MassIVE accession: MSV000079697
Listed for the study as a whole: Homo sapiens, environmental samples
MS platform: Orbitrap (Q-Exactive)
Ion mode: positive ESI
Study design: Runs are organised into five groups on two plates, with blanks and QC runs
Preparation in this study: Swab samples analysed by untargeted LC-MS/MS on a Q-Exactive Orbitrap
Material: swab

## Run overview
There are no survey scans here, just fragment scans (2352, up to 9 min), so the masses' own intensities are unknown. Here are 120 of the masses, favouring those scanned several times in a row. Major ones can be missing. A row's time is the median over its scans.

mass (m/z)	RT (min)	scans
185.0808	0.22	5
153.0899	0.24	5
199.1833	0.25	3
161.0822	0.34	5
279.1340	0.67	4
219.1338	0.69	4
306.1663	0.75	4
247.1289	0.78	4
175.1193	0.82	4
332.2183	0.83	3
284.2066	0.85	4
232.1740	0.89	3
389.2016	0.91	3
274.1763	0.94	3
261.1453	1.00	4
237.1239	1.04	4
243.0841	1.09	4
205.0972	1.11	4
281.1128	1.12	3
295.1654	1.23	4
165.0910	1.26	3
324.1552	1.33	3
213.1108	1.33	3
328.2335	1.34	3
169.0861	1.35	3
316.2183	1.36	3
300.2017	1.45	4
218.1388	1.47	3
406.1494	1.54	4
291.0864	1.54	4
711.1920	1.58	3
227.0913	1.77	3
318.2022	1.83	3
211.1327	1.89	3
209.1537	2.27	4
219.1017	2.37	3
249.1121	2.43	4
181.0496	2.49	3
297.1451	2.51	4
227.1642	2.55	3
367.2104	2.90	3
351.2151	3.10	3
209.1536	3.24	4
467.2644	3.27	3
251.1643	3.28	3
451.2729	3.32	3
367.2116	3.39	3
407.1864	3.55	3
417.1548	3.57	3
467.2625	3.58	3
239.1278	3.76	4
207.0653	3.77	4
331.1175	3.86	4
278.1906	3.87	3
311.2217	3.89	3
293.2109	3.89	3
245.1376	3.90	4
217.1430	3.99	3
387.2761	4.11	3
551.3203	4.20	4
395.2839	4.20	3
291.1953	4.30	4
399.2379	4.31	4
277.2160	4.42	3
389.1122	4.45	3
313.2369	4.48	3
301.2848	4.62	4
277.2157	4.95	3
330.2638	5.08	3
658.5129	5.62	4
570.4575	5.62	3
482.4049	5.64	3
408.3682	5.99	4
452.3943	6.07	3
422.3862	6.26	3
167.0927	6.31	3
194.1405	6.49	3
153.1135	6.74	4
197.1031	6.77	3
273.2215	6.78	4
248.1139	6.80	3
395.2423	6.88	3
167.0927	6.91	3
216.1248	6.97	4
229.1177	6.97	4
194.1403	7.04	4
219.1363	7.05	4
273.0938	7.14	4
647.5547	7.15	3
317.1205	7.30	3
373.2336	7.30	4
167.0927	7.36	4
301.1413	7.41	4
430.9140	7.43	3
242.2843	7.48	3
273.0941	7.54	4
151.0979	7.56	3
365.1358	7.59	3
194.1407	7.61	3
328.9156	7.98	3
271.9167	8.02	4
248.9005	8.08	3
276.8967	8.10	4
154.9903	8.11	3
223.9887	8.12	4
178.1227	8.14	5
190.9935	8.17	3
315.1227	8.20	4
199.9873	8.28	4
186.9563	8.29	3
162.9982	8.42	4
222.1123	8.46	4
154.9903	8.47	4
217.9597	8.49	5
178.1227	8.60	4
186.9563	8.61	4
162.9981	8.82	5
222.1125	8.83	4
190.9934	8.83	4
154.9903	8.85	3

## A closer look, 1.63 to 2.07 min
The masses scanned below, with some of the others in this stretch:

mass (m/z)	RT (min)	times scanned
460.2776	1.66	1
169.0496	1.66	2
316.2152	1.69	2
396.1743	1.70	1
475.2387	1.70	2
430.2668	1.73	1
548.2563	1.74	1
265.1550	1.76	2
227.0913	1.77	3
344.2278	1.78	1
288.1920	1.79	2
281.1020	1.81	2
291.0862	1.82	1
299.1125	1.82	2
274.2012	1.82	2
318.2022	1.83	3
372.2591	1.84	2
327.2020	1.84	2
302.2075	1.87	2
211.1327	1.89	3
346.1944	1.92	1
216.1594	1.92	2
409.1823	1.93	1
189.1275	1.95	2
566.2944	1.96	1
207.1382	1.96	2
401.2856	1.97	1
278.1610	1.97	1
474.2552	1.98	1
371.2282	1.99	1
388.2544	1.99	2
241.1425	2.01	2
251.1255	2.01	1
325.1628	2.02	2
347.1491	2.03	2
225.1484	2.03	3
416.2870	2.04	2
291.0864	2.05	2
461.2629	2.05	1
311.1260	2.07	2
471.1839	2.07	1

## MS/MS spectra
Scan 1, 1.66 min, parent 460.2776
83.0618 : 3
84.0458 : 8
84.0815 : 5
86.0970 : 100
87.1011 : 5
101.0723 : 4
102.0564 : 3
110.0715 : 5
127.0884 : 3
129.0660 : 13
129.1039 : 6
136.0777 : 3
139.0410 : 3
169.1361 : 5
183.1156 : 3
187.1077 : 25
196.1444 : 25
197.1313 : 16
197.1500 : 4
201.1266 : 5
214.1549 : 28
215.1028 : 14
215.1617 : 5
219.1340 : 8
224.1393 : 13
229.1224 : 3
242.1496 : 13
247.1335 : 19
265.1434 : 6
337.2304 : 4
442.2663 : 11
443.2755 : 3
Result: Likely formula C20H37N5O7 ([M+H]+, ion C20H38N5O7+).
Peak assignments:
m/z 442.2663 C20H36N5O6+ loss of H2O
m/z 265.1434 C15H21O4+
m/z 247.1335 C15H19O3+
m/z 242.1496 C11H20N3O3+
m/z 224.1393 C11H18N3O2+
m/z 219.1340 C9H19N2O4+
m/z 215.1028 C9H15N2O4+
m/z 214.1549 C10H20N3O2+
m/z 196.1444 C10H18N3O+
m/z 187.1077 C8H15N2O3+
m/z 129.0660 C5H9N2O2+
m/z 110.0715 C5H8N3+
m/z 86.0970 C5H12N+
m/z 84.0815 C5H10N+

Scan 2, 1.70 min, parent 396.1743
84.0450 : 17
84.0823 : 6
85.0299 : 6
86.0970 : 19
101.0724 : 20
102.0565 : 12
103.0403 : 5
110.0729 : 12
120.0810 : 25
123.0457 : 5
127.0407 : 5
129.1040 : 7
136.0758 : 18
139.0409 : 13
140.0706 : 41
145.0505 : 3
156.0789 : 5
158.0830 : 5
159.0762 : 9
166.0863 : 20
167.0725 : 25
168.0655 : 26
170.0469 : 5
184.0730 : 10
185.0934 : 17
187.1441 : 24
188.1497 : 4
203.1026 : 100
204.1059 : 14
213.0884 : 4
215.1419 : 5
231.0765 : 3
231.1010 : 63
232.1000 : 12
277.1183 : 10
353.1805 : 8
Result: Tentatively Thr-Glu-Phe, CC(O)C(N)C(=O)NC(CCC(=O)O)C(=O)NC(Cc1ccccc1)C(=O)O or a related isomer (C18H25N3O7, [M+H]+).
Peak assignments:
m/z 277.1183 C14H17N2O4+
m/z 232.1000 C16H12N2+•
m/z 231.1010 C14H15O3+
m/z 203.1026 C8H15N2O4+
m/z 187.1441 C9H19N2O2+
m/z 168.0655 C8H10NO3+
m/z 167.0725 C12H9N+•
m/z 166.0863 C9H12NO2+
m/z 159.0762 C6H11N2O3+
m/z 140.0706 C7H10NO2+
m/z 136.0758 C8H10NO+
m/z 120.0810 C8H10N+
m/z 86.0970 C5H12N+
m/z 84.0450 C4H6NO+

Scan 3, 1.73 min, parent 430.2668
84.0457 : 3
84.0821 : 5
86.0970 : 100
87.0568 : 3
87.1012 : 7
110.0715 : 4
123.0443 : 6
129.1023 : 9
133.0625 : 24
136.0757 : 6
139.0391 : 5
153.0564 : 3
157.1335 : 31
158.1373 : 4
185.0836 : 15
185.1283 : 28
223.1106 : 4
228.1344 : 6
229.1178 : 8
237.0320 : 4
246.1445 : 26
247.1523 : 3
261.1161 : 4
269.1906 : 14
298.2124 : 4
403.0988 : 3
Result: Likely formula C19H35N5O6 ([M+H]+, ion C19H36N5O6+).
Peak assignments:
m/z 298.2124 C15H28N3O3+
m/z 246.1445 C10H20N3O4+
m/z 229.1178 C10H17N2O4+
m/z 228.1344 C10H18N3O3+
m/z 185.1283 C9H17N2O2+
m/z 185.0836 C12H11NO+•
m/z 157.1335 C8H17N2O+
m/z 139.0391 C7H7O3+
m/z 136.0757 C8H10NO+
m/z 133.0625 C7H7N3+•
m/z 129.1023 C6H13N2O+
m/z 123.0443 C7H7O2+
m/z 110.0715 C5H8N3+
m/z 86.0970 C5H12N+

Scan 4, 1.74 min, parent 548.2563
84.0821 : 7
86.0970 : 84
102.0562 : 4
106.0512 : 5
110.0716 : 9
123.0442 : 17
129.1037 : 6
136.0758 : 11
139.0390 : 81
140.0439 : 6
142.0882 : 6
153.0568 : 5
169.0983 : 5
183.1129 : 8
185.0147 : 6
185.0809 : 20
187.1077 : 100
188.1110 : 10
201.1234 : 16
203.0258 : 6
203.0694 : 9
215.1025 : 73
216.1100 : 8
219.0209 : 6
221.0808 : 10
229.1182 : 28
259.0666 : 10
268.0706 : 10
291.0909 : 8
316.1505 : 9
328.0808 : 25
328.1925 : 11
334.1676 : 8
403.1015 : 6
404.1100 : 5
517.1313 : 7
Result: Small ions: 136.0758 C8H10NO+, 123.0442 C7H7O2+, 86.0970 C5H12N+.

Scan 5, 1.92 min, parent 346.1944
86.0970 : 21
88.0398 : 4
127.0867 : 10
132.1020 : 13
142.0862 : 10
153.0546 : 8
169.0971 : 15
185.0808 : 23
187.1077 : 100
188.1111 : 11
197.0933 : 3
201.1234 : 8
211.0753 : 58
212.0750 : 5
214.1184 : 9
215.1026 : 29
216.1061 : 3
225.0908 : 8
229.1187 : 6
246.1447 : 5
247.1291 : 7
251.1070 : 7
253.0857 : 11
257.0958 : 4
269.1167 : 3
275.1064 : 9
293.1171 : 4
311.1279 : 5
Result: Small ions: 132.1020 C6H14NO2+, 127.0867 C6H11N2O+, 86.0970 C5H12N+.

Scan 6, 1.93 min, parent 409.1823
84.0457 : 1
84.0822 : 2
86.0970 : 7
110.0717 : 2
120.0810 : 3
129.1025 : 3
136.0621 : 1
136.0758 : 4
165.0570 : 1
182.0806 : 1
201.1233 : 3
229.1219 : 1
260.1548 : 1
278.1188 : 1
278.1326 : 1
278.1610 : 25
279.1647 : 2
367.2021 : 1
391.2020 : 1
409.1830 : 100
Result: Small ions: 136.0758 C8H10NO+, 129.1025 C6H13N2O+, 120.0810 C8H10N+, 86.0970 C5H12N+.

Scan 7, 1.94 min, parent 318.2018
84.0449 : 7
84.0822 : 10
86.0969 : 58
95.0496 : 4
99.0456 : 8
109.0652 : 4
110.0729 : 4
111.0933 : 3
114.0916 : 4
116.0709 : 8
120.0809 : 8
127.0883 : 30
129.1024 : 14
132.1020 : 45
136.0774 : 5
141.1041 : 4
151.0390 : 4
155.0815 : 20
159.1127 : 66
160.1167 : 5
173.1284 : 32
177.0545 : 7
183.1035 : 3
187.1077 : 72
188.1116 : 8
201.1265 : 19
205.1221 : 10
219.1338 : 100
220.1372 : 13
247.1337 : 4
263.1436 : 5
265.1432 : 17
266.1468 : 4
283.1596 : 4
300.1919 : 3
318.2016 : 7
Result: Best ion formula, uncertain: C14H28N3O5+. This scan alone may not settle the call.
Peak assignments:
m/z 318.2016 precursor
m/z 219.1338 C9H19N2O4+ loss of C5H9NO
m/z 205.1221 C13H17O2+
m/z 201.1265 C12H15N3+•
m/z 187.1077 C8H15N2O3+
m/z 173.1284 C8H17N2O2+
m/z 159.1127 C7H15N2O2+
m/z 155.0815 C7H11N2O2+
m/z 151.0390 C8H7O3+
m/z 132.1020 C6H14NO2+
m/z 129.1024 C6H13N2O+
m/z 120.0809 C8H10N+
m/z 116.0709 C5H10NO2+
m/z 86.0969 C5H12N+
m/z 84.0449 C4H6NO+

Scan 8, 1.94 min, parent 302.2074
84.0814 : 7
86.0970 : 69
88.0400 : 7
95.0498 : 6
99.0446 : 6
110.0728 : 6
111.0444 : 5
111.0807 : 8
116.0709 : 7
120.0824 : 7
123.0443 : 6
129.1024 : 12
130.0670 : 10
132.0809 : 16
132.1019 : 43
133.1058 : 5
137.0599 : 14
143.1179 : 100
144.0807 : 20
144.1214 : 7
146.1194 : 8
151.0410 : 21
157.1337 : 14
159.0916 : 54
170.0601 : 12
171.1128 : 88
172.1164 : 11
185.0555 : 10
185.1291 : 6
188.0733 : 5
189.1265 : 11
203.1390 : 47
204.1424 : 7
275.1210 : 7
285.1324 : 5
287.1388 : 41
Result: Best ion formula, uncertain: C14H28N3O4+.
Peak assignments:
m/z 203.1390 C9H19N2O3+ loss of C5H9NO
m/z 189.1265 C11H15N3+•
m/z 185.1291 C9H17N2O2+
m/z 171.1128 C8H15N2O2+
m/z 159.0916 C10H11N2+
m/z 157.1337 C8H17N2O+
m/z 144.0807 C10H10N+
m/z 143.1179 C7H15N2O+
m/z 137.0599 C8H9O2+
m/z 132.1019 C6H14NO2+
m/z 132.0809 C9H10N+
m/z 129.1024 C6H13N2O+
m/z 123.0443 C7H7O2+
m/z 116.0709 C5H10NO2+
m/z 111.0807 C7H11O+
m/z 111.0444 C6H7O2+
m/z 99.0446 C5H7O2+
m/z 95.0498 C6H7O+
m/z 88.0400 C3H6NO2+
m/z 86.0970 C5H12N+
m/z 84.0814 C5H10N+
Candidates for C14H27N3O4 [M+H]+, with the chance of each:
0.07 Gly-Ile-Ile, CCC(C)C(NC(=O)C(NC(=O)CN)C(C)CC)C(=O)O
0.06 Gly-Leu-Ile, CCC(C)C(NC(=O)C(CC(C)C)NC(=O)CN)C(=O)O
0.05 Gly-Ile-Leu, CCC(C)C(NC(=O)CN)C(=O)NC(CC(C)C)C(=O)O
0.04 CC(C)CC(N)C(=O)NCC(=O)NC(CC(C)C)C(=O)O
0.04 Ala-Val-Ile, CCC(C)C(NC(=O)C(NC(=O)C(C)N)C(C)C)C(=O)O
0.74 something else

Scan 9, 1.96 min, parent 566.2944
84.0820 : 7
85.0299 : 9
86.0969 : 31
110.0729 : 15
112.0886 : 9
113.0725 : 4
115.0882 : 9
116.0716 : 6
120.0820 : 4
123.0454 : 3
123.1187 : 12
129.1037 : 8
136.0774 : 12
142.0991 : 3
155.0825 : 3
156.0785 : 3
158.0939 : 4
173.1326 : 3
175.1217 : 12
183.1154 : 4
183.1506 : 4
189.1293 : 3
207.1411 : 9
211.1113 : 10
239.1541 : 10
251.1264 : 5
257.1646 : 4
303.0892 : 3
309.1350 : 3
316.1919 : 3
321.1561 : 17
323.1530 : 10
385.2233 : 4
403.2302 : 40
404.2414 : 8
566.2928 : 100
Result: Neutral losses: C6H10O5 to 404.2414. Small ions: 173.1326 C13H17+, 86.0969 C5H12N+.

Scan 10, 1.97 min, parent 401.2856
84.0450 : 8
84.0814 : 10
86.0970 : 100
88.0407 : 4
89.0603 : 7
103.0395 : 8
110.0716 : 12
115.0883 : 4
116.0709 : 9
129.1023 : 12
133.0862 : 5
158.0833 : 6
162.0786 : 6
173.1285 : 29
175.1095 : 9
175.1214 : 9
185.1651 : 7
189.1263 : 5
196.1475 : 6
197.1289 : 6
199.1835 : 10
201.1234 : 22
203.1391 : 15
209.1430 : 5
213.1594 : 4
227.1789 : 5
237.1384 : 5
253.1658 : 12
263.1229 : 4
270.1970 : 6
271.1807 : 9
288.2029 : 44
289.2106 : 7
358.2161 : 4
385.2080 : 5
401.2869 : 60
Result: Small ions: 133.0862 C6H13O3+, 129.1023 C6H13N2O+, 116.0709 C5H10NO2+, 103.0395 C4H7O3+, 89.0603 C4H9O2+, 86.0970 C5H12N+, 84.0814 C5H10N+, 84.0450 C4H6NO+.

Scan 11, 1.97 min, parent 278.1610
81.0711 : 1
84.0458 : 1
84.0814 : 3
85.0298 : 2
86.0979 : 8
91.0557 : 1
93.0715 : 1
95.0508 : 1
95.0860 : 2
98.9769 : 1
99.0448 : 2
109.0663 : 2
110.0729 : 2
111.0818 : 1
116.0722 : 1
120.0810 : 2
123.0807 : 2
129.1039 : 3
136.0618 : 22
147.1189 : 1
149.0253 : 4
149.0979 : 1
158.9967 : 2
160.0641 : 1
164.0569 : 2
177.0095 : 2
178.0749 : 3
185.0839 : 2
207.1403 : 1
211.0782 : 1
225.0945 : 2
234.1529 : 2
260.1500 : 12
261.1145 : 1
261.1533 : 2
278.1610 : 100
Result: Neutral losses: H2O to 260.1500. Small ions: 99.0448 C5H7O2+, 95.0860 C7H11+, 84.0814 C5H10N+.

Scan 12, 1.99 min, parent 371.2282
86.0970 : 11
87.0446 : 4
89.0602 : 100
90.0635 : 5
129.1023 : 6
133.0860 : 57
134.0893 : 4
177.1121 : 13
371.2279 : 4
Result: Small ions: 133.0860 C6H13O3+, 89.0602 C4H9O2+, 86.0970 C5H12N+. Formula candidates: C17H31N4O5+ 0.17.

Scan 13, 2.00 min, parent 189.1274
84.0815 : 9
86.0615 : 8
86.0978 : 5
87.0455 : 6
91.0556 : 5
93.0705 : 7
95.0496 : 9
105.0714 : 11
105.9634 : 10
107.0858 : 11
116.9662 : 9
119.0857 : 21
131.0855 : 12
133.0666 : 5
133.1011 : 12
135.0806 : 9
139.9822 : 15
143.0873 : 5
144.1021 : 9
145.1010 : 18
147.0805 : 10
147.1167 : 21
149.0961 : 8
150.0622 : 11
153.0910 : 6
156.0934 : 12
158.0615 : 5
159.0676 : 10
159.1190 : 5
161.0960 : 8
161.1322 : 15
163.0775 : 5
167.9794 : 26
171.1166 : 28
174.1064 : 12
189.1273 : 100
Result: Neutral losses: H2O to 171.1166, CO to 161.1322, C2H2O to 147.1167, C3H6 to 147.0805. Small ions: 171.1166 C13H15+, 161.1322 C12H17+, 147.1167 C11H15+, 145.1010 C11H13+, 135.0806 C9H11O+, 133.1011 C10H13+, 131.0855 C10H11+, 119.0857 C9H11+, 107.0858 C8H11+, 95.0496 C6H7O+, 93.0705 C7H9+.

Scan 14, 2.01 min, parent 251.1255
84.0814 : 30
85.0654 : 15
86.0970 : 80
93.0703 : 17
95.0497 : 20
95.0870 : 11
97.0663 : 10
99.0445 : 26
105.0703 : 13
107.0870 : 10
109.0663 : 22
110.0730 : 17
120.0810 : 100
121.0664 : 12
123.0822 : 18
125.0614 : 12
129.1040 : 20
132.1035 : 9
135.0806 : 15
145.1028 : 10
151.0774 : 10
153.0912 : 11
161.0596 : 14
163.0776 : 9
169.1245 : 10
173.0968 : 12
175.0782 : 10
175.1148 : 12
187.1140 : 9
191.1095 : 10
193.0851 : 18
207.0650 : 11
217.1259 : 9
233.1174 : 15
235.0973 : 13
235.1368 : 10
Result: Small ions: 120.0810 C8H10N+, 99.0445 C5H7O2+, 95.0497 C6H7O+, 93.0703 C7H9+, 86.0970 C5H12N+, 85.0654 C5H9O+, 84.0814 C5H10N+.

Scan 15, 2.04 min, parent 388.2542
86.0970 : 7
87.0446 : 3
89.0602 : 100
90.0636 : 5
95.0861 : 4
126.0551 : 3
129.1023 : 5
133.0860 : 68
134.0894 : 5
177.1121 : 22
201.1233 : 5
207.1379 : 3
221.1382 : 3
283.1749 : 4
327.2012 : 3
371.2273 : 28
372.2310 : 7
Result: Likely Octaethylene glycol, OCCOCCOCCOCCOCCOCCOCCOCCO (C16H34O9, [M+NH4]+). Likely class: Organooxygen compounds.
Peak assignments:
m/z 371.2273 C16H35O9+ loss of NH3
m/z 177.1121 C8H17O4+ from *CCOCCOCCOCCO
m/z 133.0860 C6H13O3+ from *CCOCCOCCO
m/z 89.0602 C4H9O2+ from *CCOCCO
Candidates for C16H34O9 [M+NH4]+, with the chance of each:
0.88 Octaethylene glycol, OCCOCCOCCOCCOCCOCCOCCOCCO
0.12 something else

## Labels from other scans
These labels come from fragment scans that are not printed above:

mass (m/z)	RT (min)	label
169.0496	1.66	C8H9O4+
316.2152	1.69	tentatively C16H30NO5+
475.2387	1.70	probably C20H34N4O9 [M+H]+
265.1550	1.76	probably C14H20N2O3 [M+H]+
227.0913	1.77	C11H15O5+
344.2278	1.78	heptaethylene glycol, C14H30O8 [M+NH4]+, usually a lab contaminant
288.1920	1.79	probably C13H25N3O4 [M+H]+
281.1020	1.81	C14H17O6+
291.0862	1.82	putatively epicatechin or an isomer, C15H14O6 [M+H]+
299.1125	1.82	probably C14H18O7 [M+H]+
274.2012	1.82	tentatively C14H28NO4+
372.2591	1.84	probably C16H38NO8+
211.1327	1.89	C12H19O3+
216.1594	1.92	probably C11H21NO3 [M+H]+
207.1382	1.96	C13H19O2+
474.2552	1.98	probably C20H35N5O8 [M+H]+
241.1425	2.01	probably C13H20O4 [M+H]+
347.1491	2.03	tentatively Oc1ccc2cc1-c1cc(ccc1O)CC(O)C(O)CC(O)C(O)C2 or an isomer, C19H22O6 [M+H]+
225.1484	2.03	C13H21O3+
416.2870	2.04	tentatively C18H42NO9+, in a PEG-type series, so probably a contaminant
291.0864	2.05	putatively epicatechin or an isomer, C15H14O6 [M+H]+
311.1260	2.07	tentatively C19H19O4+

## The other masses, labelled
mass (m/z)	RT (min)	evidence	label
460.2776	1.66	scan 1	probably C20H37N5O7 [M+H]+
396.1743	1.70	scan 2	tentatively Thr-Glu-Phe or an isomer, C18H25N3O7 [M+H]+
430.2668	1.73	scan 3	probably C19H35N5O6 [M+H]+
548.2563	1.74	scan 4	unknown
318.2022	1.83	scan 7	tentatively C14H28N3O5+
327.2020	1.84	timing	probably [M+H]+ of the molecule that gives 344.2278 (heptaethylene glycol), usually a lab contaminant
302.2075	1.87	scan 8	tentatively C14H28N3O4+
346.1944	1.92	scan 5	unknown
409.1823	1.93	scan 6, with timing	probably [M+K]+ of the molecule that gives 388.2544 (likely Octaethylene glycol), usually a lab contaminant
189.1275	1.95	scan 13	unknown
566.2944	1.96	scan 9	unknown
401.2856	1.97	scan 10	unknown
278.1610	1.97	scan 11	unknown
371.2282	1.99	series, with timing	probably [M+H]+ of the molecule that gives 388.2544 (likely Octaethylene glycol), usually a lab contaminant
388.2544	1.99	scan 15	likely Octaethylene glycol, C16H34O9 [M+NH4]+, usually a lab contaminant
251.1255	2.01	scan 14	unknown
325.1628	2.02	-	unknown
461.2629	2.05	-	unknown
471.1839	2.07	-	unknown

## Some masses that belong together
- At 1.78 min, 2 masses probably come from one molecule, heptaethylene glycol (C14H30O8), usually a lab contaminant: 344.2278 [M+NH4]+ and 327.2020 [M+H]+.
- At 1.99 min, 3 masses probably come from one molecule, likely Octaethylene glycol (C16H34O9), usually a lab contaminant: 388.2544 [M+NH4]+, 371.2282 [M+H]+ and 409.1823 [M+K]+.